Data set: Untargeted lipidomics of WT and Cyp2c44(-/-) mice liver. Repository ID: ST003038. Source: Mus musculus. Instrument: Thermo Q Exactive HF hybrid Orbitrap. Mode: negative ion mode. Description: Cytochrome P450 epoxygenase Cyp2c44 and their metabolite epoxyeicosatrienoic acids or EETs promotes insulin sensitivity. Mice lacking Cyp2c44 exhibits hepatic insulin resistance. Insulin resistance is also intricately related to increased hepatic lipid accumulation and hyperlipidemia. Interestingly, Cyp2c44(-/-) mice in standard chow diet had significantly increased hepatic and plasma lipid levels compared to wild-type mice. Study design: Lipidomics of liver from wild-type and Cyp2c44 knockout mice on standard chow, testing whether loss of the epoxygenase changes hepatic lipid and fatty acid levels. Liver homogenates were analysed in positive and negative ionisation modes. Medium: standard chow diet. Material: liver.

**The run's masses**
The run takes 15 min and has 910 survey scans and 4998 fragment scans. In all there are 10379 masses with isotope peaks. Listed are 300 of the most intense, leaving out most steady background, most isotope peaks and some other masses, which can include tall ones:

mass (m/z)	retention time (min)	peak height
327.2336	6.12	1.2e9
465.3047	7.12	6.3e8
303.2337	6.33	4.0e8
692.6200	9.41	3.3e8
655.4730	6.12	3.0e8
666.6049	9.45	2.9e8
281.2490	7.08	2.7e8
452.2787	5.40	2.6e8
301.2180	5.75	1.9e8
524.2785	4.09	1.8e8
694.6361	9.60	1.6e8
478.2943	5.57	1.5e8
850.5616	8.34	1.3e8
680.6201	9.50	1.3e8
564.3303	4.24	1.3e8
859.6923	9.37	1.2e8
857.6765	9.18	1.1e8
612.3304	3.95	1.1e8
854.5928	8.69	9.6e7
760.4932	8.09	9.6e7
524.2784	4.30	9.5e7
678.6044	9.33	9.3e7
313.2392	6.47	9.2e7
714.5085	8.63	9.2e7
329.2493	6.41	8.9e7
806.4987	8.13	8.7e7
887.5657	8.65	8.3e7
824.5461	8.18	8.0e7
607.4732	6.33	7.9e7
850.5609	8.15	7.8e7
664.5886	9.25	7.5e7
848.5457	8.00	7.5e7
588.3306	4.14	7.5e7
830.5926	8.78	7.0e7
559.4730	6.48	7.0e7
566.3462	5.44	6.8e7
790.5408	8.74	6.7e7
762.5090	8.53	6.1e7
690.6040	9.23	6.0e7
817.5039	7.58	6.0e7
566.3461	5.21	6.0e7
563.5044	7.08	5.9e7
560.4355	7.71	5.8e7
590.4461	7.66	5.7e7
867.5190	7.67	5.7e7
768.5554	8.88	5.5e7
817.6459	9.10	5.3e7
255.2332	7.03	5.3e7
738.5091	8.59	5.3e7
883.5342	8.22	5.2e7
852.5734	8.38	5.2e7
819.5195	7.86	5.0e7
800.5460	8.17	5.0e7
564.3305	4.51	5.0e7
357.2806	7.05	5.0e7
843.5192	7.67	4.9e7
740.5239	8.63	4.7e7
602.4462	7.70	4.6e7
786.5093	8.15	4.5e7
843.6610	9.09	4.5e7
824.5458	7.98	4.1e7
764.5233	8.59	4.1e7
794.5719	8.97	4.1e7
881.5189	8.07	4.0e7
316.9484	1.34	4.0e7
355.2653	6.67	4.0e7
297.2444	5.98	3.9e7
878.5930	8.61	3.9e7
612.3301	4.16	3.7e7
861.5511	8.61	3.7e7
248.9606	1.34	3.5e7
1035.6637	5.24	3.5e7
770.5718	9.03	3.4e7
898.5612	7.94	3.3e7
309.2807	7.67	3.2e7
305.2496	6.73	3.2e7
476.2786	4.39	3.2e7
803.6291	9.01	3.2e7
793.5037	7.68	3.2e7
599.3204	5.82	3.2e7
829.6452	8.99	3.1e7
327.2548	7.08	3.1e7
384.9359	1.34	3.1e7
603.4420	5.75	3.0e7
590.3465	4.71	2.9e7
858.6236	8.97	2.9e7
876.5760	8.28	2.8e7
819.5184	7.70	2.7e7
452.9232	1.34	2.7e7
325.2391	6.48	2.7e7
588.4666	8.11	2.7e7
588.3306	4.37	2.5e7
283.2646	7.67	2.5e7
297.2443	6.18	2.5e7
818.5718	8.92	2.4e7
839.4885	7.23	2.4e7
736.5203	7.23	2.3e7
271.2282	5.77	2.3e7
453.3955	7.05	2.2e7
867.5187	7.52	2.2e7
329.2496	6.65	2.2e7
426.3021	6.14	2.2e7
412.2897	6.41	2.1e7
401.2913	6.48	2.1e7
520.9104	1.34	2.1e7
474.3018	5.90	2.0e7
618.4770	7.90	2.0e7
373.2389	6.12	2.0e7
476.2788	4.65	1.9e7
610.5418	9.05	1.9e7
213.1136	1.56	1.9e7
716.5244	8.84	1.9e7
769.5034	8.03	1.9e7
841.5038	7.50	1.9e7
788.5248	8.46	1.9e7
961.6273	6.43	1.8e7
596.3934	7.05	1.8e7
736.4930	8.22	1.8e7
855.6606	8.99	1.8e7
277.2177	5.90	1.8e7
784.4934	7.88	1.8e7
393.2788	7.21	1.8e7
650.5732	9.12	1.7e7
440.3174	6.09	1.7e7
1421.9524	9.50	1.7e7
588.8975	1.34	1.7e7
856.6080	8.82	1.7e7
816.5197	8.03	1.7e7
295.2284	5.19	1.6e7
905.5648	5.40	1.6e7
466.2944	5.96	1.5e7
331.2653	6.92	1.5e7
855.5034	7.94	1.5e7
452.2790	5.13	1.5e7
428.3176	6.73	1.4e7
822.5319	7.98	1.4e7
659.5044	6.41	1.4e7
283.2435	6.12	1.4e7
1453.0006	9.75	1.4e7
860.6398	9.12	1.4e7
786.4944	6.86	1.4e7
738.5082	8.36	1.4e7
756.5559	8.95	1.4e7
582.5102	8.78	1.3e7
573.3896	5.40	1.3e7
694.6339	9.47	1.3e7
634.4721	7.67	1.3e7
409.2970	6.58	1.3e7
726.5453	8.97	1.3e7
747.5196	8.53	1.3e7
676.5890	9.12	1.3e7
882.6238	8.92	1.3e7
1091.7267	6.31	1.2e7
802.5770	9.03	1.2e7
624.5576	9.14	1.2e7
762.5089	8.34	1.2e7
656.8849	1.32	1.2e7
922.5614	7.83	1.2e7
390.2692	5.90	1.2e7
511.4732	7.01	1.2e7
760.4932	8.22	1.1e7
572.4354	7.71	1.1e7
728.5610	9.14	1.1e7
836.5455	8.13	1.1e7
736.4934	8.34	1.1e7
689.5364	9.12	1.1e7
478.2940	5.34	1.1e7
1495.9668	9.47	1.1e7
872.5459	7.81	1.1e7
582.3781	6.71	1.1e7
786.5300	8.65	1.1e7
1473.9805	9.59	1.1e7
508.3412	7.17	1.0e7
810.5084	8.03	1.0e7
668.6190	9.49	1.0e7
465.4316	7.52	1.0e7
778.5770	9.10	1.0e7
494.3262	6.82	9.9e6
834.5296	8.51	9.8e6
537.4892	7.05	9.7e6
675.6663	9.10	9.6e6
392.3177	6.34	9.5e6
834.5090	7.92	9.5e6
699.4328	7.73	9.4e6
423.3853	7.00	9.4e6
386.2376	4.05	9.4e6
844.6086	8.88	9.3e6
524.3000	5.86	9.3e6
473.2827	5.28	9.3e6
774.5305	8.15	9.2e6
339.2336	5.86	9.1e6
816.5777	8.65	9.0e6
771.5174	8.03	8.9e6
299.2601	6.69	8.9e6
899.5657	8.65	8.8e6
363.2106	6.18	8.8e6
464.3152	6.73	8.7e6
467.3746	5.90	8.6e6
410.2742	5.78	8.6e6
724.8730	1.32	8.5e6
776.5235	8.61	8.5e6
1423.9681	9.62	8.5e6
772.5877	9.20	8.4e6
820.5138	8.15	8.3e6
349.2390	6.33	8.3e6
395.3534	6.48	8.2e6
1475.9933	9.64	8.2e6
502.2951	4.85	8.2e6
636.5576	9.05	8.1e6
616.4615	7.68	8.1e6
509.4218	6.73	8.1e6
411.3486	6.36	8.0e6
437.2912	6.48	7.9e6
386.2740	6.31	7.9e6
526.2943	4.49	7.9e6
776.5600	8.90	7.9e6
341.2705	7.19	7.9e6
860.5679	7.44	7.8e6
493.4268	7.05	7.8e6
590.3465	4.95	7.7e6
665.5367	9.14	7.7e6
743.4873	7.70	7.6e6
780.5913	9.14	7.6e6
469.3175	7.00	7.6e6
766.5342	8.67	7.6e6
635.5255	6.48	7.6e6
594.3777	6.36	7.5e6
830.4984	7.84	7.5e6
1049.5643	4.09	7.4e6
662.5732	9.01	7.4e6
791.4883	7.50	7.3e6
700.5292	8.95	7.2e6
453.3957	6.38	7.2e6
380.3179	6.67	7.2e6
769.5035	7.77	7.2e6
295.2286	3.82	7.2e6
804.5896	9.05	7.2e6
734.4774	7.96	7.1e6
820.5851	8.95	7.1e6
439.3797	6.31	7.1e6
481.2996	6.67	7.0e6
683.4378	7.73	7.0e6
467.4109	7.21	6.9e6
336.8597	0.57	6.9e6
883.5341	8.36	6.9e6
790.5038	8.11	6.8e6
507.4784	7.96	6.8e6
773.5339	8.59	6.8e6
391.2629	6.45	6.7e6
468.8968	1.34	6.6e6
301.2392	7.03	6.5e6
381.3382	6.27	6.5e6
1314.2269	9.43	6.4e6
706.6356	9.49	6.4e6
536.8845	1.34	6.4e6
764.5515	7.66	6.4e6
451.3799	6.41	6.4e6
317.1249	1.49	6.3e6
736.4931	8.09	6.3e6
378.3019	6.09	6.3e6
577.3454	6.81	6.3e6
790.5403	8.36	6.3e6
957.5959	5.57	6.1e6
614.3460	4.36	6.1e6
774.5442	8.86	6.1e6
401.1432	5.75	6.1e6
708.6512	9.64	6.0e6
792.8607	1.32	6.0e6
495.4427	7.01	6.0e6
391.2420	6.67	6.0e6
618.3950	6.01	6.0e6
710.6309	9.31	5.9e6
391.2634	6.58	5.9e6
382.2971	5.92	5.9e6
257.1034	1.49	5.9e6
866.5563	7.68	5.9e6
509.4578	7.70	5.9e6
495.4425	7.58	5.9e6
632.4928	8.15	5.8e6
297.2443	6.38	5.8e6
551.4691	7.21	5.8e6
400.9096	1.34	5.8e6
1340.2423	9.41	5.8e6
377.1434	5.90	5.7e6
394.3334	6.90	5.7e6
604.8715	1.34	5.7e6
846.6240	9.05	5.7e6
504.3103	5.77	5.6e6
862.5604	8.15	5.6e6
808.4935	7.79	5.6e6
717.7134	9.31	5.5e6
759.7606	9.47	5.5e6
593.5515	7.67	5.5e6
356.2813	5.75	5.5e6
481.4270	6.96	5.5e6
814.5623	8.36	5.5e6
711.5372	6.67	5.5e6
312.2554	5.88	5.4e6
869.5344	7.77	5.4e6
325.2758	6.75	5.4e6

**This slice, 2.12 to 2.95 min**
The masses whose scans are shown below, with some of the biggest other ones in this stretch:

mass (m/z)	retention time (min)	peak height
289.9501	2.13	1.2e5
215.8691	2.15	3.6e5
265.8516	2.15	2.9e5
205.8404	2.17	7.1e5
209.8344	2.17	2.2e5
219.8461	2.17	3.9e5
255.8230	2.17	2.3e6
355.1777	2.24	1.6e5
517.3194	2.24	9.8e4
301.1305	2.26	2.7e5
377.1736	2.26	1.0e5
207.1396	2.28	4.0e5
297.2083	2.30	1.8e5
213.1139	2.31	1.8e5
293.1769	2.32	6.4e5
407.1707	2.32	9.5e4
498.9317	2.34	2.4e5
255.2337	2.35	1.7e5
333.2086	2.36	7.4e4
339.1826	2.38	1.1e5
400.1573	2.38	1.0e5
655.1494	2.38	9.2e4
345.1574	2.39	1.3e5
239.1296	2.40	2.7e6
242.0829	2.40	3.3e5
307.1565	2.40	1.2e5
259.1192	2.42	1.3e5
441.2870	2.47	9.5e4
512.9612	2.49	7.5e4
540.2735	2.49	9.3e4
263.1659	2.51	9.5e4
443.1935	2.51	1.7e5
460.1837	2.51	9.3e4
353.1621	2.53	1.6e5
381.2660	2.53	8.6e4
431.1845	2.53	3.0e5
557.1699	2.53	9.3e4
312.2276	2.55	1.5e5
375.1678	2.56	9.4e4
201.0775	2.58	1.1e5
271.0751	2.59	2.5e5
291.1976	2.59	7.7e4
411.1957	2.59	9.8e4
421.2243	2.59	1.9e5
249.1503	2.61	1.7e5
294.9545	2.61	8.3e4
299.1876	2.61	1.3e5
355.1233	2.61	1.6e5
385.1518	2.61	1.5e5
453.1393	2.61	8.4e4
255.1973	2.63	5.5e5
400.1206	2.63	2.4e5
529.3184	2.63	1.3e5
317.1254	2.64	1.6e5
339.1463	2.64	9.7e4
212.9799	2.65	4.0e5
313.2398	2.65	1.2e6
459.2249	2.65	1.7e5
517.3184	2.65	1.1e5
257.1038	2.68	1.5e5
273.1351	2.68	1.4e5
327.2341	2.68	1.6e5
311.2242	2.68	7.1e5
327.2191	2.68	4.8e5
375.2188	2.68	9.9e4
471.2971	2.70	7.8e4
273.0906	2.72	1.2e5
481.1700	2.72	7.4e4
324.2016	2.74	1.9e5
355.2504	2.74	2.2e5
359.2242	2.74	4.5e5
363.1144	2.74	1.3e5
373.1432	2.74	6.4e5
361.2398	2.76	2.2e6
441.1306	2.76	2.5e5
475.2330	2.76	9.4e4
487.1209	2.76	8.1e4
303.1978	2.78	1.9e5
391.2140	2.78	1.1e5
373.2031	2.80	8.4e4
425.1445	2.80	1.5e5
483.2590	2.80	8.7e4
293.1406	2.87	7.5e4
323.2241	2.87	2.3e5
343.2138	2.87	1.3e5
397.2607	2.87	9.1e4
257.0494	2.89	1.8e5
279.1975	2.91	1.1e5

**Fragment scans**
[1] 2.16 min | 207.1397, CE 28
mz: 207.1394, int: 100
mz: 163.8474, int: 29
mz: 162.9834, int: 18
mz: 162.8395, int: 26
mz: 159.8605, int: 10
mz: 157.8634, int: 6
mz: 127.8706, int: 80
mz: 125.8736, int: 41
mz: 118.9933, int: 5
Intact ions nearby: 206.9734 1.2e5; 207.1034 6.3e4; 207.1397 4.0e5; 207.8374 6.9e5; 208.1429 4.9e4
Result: Reads as inorganic or metal-containing ion. Confidence 0.80. The spectrum may be mixed.

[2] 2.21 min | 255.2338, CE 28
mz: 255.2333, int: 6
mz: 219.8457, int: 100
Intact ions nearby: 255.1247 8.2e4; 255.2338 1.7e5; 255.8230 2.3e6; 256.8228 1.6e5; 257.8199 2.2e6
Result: Best ion formula, uncertain: C16H31O2-. Much of the strong signal is not assigned to this ion. The spectrum may be mixed.

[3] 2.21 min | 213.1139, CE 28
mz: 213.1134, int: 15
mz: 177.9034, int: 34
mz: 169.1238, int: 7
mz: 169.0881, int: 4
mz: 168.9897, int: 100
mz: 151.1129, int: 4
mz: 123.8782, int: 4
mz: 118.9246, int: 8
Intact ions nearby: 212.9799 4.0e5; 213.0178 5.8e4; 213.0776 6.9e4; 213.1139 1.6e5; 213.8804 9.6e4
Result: Best ion formula, uncertain: C11H17O4-. This spectrum alone may not be enough to confirm it. Much of the strong signal is not assigned to this ion. The spectrum may be mixed.

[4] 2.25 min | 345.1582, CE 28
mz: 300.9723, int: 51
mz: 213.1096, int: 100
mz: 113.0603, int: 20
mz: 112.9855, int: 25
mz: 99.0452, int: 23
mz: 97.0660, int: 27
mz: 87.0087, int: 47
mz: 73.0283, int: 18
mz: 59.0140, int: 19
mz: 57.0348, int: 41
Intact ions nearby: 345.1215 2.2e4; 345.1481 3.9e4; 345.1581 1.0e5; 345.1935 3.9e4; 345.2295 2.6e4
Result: Fragments with one fitting formula: 99.0452 C5H7O2-, 97.0660 C6H9O-, 87.0087 C3H3O3-, 59.0140 C2H3O2-, 57.0348 C3H5O-. The spectrum may be mixed.

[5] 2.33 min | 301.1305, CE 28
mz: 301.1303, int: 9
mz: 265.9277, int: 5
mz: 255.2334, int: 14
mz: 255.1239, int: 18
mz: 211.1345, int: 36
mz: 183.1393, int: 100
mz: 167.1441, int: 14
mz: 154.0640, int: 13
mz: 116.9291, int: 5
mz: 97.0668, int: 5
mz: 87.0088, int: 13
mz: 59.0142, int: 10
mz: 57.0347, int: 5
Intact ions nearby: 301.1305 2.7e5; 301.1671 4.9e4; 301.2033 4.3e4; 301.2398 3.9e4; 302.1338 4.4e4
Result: Best ion formula, uncertain: C14H21O7-. Confidence 0.78.
Peak assignments: 57.0347 = C3H5O- | 59.0142 = C2H3O2- | 87.0088 = C3H3O3- | 97.0668 = C6H9O- | 154.0640 = C8H10O3-• | 167.1441 = C11H19O- | 183.1393 = C11H19O2- | 211.1345 = C12H19O3- | 255.1239 = C13H19O5- | 301.1303 = C14H21O7- precursor

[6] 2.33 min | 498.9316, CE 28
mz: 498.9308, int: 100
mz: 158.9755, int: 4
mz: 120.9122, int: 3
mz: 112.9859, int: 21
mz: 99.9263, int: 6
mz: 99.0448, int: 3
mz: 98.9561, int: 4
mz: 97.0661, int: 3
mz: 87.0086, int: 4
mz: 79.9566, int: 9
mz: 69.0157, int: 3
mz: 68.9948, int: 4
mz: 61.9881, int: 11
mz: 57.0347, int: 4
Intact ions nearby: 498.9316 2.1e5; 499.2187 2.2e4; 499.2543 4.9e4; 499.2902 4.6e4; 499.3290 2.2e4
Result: Fragments with one fitting formula: 97.0661 C6H9O-, 87.0086 C3H3O3-, 57.0347 C3H5O-.

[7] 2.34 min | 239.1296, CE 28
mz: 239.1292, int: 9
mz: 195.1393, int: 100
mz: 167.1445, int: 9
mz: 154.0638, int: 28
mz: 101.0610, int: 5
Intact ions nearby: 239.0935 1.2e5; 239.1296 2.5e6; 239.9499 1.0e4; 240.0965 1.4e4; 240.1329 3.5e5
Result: Ion formula C13H19O4-; adduct and structure open. Confidence 0.99.
Peak assignments: 101.0610 = C5H9O2- | 154.0638 = C8H10O3-• | 167.1445 = C11H19O- | 195.1393 = C12H19O2- | 239.1292 = C13H19O4- precursor

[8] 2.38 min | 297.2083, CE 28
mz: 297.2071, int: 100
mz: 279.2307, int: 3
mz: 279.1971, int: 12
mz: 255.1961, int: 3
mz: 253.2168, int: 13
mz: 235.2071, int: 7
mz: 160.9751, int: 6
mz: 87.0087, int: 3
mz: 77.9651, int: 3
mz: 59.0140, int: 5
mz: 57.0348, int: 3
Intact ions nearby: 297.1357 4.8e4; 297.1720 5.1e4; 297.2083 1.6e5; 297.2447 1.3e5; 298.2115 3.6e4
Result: Ion C17H29O4-, likely [M-H]- of C17H30O4; structure open. Confidence 0.88. The spectrum may be mixed.
Peak assignments: 57.0348 = C3H5O- | 59.0140 = C2H3O2- | 87.0087 = C3H3O3- | 235.2071 = C16H27O- | 253.2168 = C16H29O2- | 255.1961 = C15H27O3- | 279.1971 = C17H27O3- | 297.2071 = C17H29O4- precursor

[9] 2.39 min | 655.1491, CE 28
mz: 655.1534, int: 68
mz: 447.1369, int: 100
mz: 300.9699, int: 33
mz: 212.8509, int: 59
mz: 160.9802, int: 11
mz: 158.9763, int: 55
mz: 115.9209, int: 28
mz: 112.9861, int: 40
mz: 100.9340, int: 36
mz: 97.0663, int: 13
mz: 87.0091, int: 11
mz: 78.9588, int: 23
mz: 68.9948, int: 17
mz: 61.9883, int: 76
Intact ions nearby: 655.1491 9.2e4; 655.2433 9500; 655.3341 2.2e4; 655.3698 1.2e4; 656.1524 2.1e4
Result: Fragments with one fitting formula: 97.0663 C6H9O-, 87.0091 C3H3O3-.

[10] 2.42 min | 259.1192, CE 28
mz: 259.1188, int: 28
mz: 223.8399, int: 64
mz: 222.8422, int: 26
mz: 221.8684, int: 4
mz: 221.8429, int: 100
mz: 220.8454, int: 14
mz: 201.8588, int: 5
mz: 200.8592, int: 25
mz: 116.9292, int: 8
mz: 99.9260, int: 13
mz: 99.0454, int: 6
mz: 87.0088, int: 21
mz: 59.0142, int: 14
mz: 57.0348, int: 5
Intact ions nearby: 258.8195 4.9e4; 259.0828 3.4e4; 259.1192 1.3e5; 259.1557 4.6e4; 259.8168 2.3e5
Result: Best ion formula, uncertain: C12H19O6-. This spectrum alone may not be enough to confirm it. Much of the strong signal is not assigned to this ion. The spectrum may be mixed.

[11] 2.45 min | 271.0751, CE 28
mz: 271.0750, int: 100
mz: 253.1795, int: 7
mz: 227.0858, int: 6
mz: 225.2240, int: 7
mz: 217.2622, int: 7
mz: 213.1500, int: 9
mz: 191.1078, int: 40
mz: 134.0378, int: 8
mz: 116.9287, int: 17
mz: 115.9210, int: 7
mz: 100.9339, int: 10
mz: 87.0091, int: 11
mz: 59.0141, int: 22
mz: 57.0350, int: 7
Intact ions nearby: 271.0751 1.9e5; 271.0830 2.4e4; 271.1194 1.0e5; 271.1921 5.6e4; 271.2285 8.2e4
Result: Losses from the precursor: HPO3 to 191.1078. Fragments with one fitting formula: 87.0091 C3H3O3-, 59.0141 C2H3O2-, 57.0350 C3H5O-. The spectrum may be mixed.

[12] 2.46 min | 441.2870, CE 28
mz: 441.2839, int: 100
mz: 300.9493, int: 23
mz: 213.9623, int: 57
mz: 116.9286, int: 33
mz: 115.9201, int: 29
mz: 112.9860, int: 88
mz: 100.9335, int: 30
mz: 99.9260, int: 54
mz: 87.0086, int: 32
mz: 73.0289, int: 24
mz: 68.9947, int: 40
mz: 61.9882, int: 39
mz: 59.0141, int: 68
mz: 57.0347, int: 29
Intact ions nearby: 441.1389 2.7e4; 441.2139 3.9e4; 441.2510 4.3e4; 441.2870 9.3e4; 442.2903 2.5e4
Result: Best ion formula, uncertain: C24H41O7-. Another ion of the same compound would help confirm this. Much of the strong signal is not assigned to this ion. The spectrum may be mixed.

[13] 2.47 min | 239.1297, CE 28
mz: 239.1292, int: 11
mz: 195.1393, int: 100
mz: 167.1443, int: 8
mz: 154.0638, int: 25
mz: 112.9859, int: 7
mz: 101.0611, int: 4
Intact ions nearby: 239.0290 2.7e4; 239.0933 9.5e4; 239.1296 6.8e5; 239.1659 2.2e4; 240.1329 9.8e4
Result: Ion formula C13H19O4-; adduct and structure open. Confidence 0.99.
Peak assignments: 101.0611 = C5H9O2- | 154.0638 = C8H10O3-• | 167.1443 = C11H19O- | 195.1393 = C12H19O2- | 239.1292 = C13H19O4- precursor

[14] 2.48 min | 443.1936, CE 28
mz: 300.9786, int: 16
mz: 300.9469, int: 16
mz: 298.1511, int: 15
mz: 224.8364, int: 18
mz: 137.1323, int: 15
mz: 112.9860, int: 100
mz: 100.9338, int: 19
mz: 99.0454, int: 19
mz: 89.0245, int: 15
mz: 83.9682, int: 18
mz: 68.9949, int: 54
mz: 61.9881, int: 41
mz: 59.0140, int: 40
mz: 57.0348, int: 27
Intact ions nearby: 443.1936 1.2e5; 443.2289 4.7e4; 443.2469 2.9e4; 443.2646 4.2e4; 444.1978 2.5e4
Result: Best ion formula, uncertain: C21H31O10-. Another ion of the same compound would help confirm this. Much of the strong signal is not assigned to this ion. The spectrum may be mixed.

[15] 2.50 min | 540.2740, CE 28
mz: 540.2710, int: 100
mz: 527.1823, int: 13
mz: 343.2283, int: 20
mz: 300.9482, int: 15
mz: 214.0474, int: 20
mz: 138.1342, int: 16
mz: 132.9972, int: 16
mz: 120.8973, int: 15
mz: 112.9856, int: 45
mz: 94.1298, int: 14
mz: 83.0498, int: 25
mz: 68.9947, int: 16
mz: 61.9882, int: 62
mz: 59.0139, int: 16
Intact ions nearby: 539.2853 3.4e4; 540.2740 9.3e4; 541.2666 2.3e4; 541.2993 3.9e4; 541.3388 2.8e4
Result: Ion formula C27H43NO8P-; adduct and structure open. This scan alone may not settle the call.

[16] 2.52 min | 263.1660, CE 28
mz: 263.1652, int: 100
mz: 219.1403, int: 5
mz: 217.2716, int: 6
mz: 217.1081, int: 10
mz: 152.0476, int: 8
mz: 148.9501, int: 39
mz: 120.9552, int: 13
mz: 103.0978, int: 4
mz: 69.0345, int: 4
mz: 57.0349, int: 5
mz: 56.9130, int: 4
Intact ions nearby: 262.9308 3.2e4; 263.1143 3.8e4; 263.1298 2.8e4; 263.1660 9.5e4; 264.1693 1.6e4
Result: Best ion formula, uncertain: C16H23O3-. This scan alone may not settle the call. The spectrum may be mixed.

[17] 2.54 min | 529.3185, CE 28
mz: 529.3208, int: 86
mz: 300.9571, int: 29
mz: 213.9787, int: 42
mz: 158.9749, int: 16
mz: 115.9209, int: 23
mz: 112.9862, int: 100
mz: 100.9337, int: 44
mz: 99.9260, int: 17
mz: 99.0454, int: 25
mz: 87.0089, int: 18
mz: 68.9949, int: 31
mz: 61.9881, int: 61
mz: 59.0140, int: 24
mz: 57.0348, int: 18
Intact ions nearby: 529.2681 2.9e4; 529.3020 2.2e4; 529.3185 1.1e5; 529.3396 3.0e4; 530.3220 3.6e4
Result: Fragments with one fitting formula: 99.0454 C5H7O2-, 87.0089 C3H3O3-, 59.0140 C2H3O2-, 57.0348 C3H5O-. The spectrum may be mixed.

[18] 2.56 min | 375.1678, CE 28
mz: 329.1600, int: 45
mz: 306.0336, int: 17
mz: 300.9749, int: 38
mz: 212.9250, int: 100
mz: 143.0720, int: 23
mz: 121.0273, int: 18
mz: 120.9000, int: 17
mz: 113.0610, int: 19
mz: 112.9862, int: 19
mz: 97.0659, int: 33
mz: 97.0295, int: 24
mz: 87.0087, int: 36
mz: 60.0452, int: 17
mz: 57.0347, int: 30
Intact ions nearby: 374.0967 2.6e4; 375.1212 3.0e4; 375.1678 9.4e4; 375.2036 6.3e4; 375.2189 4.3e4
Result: Fragments with one fitting formula: 143.0720 C7H11O3-, 113.0610 C6H9O2-, 97.0659 C6H9O-, 97.0295 C5H5O2-, 87.0087 C3H3O3-, 60.0452 C2H6NO-, 57.0347 C3H5O-. The spectrum may be mixed.

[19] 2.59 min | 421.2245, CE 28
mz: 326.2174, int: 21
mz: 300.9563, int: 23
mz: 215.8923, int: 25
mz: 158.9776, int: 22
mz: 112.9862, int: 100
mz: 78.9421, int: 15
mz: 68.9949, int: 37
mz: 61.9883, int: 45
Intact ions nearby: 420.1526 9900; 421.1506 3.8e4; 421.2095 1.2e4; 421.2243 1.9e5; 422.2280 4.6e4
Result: Best ion formula, uncertain: C23H33O7-. Another ion of the same compound would help confirm this. Much of the strong signal is not assigned to this ion.

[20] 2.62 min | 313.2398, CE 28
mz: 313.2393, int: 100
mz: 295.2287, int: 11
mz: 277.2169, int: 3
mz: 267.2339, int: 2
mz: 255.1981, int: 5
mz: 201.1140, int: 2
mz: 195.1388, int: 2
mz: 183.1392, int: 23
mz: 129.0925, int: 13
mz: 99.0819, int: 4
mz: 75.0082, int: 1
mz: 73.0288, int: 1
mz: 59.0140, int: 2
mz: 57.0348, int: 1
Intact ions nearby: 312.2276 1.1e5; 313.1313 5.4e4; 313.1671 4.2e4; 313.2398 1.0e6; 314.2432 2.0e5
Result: [M-H]- of C18H34O4. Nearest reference: FA 18:1;O2; the fit is partial. The places of the oxygens and of any double bond are not determined. Compound class: fatty acid.
Peak assignments: 99.0819 = C6H11O- | 129.0925 = C7H13O2- | 183.1392 = C11H19O2- | 195.1388 = C12H19O2- | 277.2169 = C18H29O2- | 295.2287 = C18H31O3- | 313.2393 = C18H33O4- precursor

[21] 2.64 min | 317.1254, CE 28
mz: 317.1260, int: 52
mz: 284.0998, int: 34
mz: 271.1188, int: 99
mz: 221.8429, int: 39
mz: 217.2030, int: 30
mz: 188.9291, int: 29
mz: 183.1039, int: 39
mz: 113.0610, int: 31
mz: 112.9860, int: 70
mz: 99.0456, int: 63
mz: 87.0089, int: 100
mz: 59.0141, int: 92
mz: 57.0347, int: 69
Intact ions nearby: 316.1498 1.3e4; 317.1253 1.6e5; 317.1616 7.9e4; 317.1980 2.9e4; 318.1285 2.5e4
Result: Ion formula C14H21O8-; adduct and structure open. Confidence 0.94.
Peak assignments: 57.0347 = C3H5O- | 59.0141 = C2H3O2- | 87.0089 = C3H3O3- | 99.0456 = C5H7O2- | 113.0610 = C6H9O2- | 183.1039 = C10H15O3- | 271.1188 = C13H19O6- | 317.1260 = C14H21O8- precursor

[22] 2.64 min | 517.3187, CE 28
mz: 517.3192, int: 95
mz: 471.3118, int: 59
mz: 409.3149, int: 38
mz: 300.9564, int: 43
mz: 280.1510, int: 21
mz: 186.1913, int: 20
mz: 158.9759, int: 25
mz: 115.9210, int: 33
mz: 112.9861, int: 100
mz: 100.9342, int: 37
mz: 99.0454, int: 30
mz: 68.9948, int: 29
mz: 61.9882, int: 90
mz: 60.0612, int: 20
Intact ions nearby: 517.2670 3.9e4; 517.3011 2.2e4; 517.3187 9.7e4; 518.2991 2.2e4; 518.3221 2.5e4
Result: Losses from the precursor: CH2O2 to 471.3118. Fragments with one fitting formula: 99.0454 C5H7O2-. The spectrum may be mixed.

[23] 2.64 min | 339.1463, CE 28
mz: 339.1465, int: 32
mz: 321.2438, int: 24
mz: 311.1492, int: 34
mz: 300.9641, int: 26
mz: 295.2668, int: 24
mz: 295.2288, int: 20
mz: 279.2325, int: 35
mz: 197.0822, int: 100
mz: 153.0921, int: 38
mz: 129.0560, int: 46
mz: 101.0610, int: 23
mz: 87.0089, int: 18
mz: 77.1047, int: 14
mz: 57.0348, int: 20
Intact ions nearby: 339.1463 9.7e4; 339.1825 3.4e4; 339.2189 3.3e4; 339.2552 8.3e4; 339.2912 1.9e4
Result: Ranked ion formulas (unconfirmed): C17H23O7- 0.33. Fragments with one fitting formula: 129.0560 C6H9O3-, 101.0610 C5H9O2-, 87.0089 C3H3O3-, 57.0348 C3H5O-. The spectrum may be mixed.

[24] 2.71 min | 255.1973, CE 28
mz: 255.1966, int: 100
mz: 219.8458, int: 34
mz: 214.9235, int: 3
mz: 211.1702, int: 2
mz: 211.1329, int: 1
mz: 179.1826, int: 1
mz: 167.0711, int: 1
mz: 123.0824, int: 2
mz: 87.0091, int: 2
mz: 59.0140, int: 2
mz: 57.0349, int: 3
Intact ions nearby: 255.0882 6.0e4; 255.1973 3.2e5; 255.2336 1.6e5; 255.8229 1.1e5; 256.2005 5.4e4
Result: Fragments with one fitting formula: 87.0091 C3H3O3-, 57.0349 C3H5O-. The spectrum may be mixed.

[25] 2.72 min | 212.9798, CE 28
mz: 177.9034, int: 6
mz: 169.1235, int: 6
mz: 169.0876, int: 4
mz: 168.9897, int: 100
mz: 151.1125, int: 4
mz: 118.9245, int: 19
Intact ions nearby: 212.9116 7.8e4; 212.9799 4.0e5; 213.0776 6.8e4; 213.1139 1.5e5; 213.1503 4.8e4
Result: [M-H]- of C4HF7O2; probably PFBA, O=C(O)C(F)(F)C(F)(F)C(F)(F)F or a near isomer. Confidence 0.84. Class: Alkyl halides. The spectrum may be mixed.
Possible structures for C4HF7O2 [M-H]- (probability): PFBA, O=C(O)C(F)(F)C(F)(F)C(F)(F)F: 0.48 | not listed: 0.52
Peak assignments: 168.9897 = C3F7-

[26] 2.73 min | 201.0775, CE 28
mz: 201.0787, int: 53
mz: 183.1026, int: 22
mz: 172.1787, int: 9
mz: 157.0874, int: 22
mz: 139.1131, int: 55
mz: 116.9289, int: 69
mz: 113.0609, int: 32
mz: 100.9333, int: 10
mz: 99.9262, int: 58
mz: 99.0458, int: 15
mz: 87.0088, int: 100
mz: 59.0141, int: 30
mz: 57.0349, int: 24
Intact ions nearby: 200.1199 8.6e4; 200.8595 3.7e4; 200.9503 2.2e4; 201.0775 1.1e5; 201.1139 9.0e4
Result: Best ion formula, uncertain: C9H13O5-. This spectrum alone may not be enough to confirm it. Confidence 0.57. The spectrum may be mixed.
Peak assignments: 57.0349 = C3H5O- | 59.0141 = C2H3O2- | 87.0088 = C3H3O3- | 99.0458 = C5H7O2- | 113.0609 = C6H9O2- | 157.0874 = C8H13O3- | 201.0787 = C9H13O5- precursor

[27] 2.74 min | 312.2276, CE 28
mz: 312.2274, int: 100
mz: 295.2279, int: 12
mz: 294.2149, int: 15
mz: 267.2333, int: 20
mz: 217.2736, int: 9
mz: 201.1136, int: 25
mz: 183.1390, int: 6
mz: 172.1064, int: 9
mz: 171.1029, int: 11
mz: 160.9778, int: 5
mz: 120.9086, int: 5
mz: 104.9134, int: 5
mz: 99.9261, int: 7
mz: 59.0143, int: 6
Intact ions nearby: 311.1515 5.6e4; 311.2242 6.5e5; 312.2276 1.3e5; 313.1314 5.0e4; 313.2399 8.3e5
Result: Fragments with one fitting formula: 171.1029 C9H15O3-, 59.0143 C2H3O2-.

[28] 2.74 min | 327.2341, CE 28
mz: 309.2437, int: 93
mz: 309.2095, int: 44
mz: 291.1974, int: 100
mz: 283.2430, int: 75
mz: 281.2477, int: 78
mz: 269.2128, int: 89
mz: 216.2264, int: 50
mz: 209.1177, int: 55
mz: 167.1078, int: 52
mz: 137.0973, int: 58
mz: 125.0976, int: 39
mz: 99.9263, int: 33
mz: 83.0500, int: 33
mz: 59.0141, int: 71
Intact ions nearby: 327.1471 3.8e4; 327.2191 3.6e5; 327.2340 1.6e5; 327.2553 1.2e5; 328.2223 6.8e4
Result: Losses from the precursor: CO2 to 283.2430. Fragments with one fitting formula: 137.0973 C9H13O-, 125.0976 C8H13O-, 83.0500 C5H7O-, 59.0141 C2H3O2-. The spectrum may be mixed.

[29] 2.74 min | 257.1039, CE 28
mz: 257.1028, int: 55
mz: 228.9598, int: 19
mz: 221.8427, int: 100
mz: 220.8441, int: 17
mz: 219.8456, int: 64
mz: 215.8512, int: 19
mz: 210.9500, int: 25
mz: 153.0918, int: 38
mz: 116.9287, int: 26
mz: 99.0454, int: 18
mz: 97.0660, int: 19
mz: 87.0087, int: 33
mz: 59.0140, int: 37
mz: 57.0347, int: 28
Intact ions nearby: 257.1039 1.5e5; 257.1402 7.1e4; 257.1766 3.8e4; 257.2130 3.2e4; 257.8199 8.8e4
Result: Best ion formula, uncertain: C12H17O6-. This scan alone may not settle the call. The spectrum may be mixed.

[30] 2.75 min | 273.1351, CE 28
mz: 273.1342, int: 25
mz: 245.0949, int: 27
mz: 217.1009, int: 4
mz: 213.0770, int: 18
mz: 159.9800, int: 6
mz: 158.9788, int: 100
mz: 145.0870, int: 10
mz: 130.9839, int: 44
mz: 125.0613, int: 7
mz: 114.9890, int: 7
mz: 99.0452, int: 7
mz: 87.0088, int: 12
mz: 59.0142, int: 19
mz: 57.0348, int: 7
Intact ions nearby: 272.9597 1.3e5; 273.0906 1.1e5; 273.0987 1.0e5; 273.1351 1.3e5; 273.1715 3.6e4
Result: Ion formula C13H21O6-; adduct and structure open. Another ion of the same compound would help confirm this. Much of the strong signal is not assigned to this ion. The spectrum may be mixed.

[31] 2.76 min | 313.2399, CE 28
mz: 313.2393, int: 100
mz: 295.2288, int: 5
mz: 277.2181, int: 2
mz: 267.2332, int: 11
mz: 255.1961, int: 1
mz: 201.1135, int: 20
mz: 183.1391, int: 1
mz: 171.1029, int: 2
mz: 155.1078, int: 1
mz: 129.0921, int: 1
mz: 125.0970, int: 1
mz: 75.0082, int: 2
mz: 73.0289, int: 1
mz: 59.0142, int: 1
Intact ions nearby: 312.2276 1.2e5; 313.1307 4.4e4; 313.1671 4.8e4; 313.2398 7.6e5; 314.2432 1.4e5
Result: Ion formula C18H33O4-; adduct and structure open. Confidence 1.00. Class: Fatty Acyls.
Peak assignments: 59.0142 = C2H3O2- | 73.0289 = C3H5O2- | 75.0082 = C2H3O3- | 125.0970 = C8H13O- | 129.0921 = C7H13O2- | 155.1078 = C9H15O2- | 171.1029 = C9H15O3- | 183.1391 = C11H19O2- | 201.1135 = C10H17O4- | 255.1961 = C15H27O3- | 267.2332 = C17H31O2- | 277.2181 = C18H29O2- | 295.2288 = C18H31O3- | 313.2393 = C18H33O4- precursor

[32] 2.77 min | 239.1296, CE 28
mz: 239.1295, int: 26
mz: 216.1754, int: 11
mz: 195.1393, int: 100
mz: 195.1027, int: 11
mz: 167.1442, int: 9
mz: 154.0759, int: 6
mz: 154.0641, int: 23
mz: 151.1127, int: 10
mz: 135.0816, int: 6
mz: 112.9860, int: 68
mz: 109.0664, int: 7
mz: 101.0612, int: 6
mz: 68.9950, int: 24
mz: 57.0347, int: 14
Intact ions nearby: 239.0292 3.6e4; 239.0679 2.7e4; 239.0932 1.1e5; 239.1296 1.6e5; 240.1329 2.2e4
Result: Best ion formula, uncertain: C13H19O4-. Confidence 0.75. The spectrum may be mixed.
Peak assignments: 57.0347 = C3H5O- | 101.0612 = C5H9O2- | 109.0664 = C7H9O- | 135.0816 = C9H11O- | 151.1127 = C10H15O- | 154.0641 = C8H10O3-• | 167.1442 = C11H19O- | 195.1027 = C11H15O3- | 195.1393 = C12H19O2- | 239.1295 = C13H19O4- precursor

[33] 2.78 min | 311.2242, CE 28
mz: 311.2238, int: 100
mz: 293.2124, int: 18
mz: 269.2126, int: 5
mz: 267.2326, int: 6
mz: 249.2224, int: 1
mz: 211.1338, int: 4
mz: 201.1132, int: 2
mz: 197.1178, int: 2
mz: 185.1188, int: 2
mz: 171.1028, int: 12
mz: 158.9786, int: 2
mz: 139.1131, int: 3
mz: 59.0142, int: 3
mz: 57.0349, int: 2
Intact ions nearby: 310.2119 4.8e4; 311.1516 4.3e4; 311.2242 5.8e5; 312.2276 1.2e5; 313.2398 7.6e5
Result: Best ion formula, uncertain: C18H31O4-. Confidence 0.56.
Peak assignments: 57.0349 = C3H5O- | 59.0142 = C2H3O2- | 139.1131 = C9H15O- | 171.1028 = C9H15O3- | 185.1188 = C10H17O3- | 197.1178 = C11H17O3- | 201.1132 = C10H17O4- | 211.1338 = C12H19O3- | 249.2224 = C17H29O- | 267.2326 = C17H31O2- | 269.2126 = C16H29O3- | 293.2124 = C18H29O3- | 311.2238 = C18H31O4- precursor

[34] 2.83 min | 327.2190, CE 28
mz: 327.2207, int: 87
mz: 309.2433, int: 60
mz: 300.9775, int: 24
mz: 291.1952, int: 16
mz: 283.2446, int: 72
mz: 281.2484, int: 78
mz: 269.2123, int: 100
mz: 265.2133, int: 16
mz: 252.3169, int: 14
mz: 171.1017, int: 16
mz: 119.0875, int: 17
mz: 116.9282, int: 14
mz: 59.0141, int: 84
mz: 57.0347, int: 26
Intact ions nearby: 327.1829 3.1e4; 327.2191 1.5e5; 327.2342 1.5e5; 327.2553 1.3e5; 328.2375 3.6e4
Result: Best ion formula, uncertain: C18H31O5-. This scan alone may not settle the call. The spectrum may be mixed.

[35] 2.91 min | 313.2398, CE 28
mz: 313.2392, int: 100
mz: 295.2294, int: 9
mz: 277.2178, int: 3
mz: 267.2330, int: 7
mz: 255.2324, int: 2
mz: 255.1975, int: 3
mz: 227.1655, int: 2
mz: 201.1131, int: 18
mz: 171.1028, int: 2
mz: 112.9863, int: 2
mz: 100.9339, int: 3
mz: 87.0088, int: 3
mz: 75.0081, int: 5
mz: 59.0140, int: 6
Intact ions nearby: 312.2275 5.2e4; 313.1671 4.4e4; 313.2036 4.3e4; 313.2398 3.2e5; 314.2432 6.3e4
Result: Best ion formula, uncertain: C18H33O4-. Confidence 0.80.
Peak assignments: 59.0140 = C2H3O2- | 75.0081 = C2H3O3- | 87.0088 = C3H3O3- | 171.1028 = C9H15O3- | 201.1131 = C10H17O4- | 227.1655 = C13H23O3- | 255.1975 = C15H27O3- | 255.2324 = C16H31O2- | 267.2330 = C17H31O2- | 277.2178 = C18H29O2- | 295.2294 = C18H31O3- | 313.2392 = C18H33O4- precursor

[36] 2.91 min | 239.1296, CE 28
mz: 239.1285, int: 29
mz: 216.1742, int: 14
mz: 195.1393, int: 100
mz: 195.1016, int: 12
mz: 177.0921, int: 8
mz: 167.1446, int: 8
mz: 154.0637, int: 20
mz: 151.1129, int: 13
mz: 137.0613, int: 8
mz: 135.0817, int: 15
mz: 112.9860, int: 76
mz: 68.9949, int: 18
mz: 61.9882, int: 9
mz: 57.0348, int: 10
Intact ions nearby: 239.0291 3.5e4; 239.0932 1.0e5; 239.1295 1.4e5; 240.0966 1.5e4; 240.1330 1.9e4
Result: Best ion formula, uncertain: C13H19O4-. Confidence 0.75. The spectrum may be mixed.
Peak assignments: 57.0348 = C3H5O- | 135.0817 = C9H11O- | 137.0613 = C8H9O2- | 151.1129 = C10H15O- | 154.0637 = C8H10O3-• | 167.1446 = C11H19O- | 177.0921 = C11H13O2- | 195.1393 = C12H19O2- | 239.1285 = C13H19O4- precursor

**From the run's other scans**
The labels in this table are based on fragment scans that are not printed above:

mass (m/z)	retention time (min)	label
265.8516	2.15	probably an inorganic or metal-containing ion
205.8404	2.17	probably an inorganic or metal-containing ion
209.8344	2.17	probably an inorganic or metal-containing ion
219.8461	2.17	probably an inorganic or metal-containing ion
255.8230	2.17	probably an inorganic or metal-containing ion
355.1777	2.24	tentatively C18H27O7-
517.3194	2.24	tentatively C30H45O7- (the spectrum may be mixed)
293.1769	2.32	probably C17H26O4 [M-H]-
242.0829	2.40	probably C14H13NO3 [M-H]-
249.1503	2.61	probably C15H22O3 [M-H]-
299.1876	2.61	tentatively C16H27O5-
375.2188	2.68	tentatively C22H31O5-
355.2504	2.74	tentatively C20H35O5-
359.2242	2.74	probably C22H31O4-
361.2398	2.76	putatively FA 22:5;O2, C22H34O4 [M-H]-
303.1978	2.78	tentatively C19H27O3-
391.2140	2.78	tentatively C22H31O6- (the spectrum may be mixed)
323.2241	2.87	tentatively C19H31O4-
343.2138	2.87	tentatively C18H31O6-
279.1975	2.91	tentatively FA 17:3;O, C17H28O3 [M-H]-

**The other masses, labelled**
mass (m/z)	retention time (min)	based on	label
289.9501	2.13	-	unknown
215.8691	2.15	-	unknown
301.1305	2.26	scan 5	tentatively C14H21O7-
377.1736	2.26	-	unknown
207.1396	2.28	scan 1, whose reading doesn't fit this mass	unknown
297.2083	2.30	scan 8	probably C17H30O4 [M-H]- (the spectrum may be mixed)
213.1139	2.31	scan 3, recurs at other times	tentatively C11H17O4- (the spectrum may be mixed) (perhaps background, or a peak's tail)
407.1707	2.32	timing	probably [M+CF3COO]- of the molecule that gives 293.1769 (C17H26O4)
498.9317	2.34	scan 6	unknown
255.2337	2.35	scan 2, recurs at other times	tentatively C16H31O2- (the spectrum may be mixed) (perhaps background, or a peak's tail)
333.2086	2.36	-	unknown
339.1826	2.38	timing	probably [M+HCOO]- of the molecule that gives 293.1769 (C17H26O4)
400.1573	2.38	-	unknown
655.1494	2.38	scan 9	unknown
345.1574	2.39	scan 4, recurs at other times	unknown (perhaps background, or a peak's tail)
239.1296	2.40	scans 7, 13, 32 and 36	C13H19O4-
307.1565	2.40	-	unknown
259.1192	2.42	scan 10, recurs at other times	tentatively C12H19O6- (the spectrum may be mixed) (perhaps background, or a peak's tail)
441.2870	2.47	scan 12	tentatively C24H41O7- (the spectrum may be mixed)
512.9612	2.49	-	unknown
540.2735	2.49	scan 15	probably C27H43NO8P-
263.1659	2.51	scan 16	tentatively C16H23O3- (the spectrum may be mixed)
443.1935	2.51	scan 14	tentatively C21H31O10- (the spectrum may be mixed)
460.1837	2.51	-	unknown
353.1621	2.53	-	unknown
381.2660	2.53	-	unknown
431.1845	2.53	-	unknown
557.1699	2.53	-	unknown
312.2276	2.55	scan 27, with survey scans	probably an isotope peak of 311.2242
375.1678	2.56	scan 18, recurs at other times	unknown (perhaps background, or a peak's tail)
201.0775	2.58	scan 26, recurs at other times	tentatively C9H13O5- (the spectrum may be mixed) (perhaps background, or a peak's tail)
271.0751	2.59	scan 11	unknown
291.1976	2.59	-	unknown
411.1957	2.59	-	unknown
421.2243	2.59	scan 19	tentatively C23H33O7- (the spectrum may be mixed)
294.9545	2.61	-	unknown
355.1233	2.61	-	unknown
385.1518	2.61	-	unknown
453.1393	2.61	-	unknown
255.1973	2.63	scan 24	unknown
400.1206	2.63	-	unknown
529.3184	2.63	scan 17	unknown
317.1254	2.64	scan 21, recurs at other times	C14H21O8- (perhaps background, or a peak's tail)
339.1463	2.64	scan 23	unknown
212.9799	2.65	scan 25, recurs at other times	likely PFBA or an isomer, C4HF7O2 [M-H]- (the spectrum may be mixed), usually a lab contaminant (perhaps background, or a peak's tail)
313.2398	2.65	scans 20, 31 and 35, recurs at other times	tentatively FA 18:1;O2 or an isomer, C18H34O4 [M-H]- (perhaps background, or a peak's tail)
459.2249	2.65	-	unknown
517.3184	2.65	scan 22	unknown
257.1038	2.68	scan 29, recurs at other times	tentatively C12H17O6- (the spectrum may be mixed) (perhaps background, or a peak's tail)
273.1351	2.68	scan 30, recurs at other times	probably C13H21O6- (the spectrum may be mixed) (perhaps background, or a peak's tail)
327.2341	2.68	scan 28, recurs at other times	unknown (perhaps background, or a peak's tail)
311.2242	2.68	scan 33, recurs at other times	tentatively C18H31O4- (perhaps background, or a peak's tail)
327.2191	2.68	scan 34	tentatively C18H31O5- (the spectrum may be mixed)
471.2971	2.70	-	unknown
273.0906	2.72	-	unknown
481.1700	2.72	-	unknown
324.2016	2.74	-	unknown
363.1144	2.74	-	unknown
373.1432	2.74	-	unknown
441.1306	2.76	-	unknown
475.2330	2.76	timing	probably [M+CF3COO]- of the molecule that gives 361.2398 (putatively FA 22:5;O2)
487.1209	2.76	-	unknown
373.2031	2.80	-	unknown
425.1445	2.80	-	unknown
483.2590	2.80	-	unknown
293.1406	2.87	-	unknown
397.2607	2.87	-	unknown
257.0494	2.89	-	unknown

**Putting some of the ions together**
- At 2.32 min, 3 masses probably come from one molecule, C17H26O4: 293.1769 [M-H]-, 339.1826 [M+HCOO]- and 407.1707 [M+CF3COO]-.
- At 2.76 min, 2 masses probably come from one molecule, putatively FA 22:5;O2 (C22H34O4): 361.2398 [M-H]- and 475.2330 [M+CF3COO]-.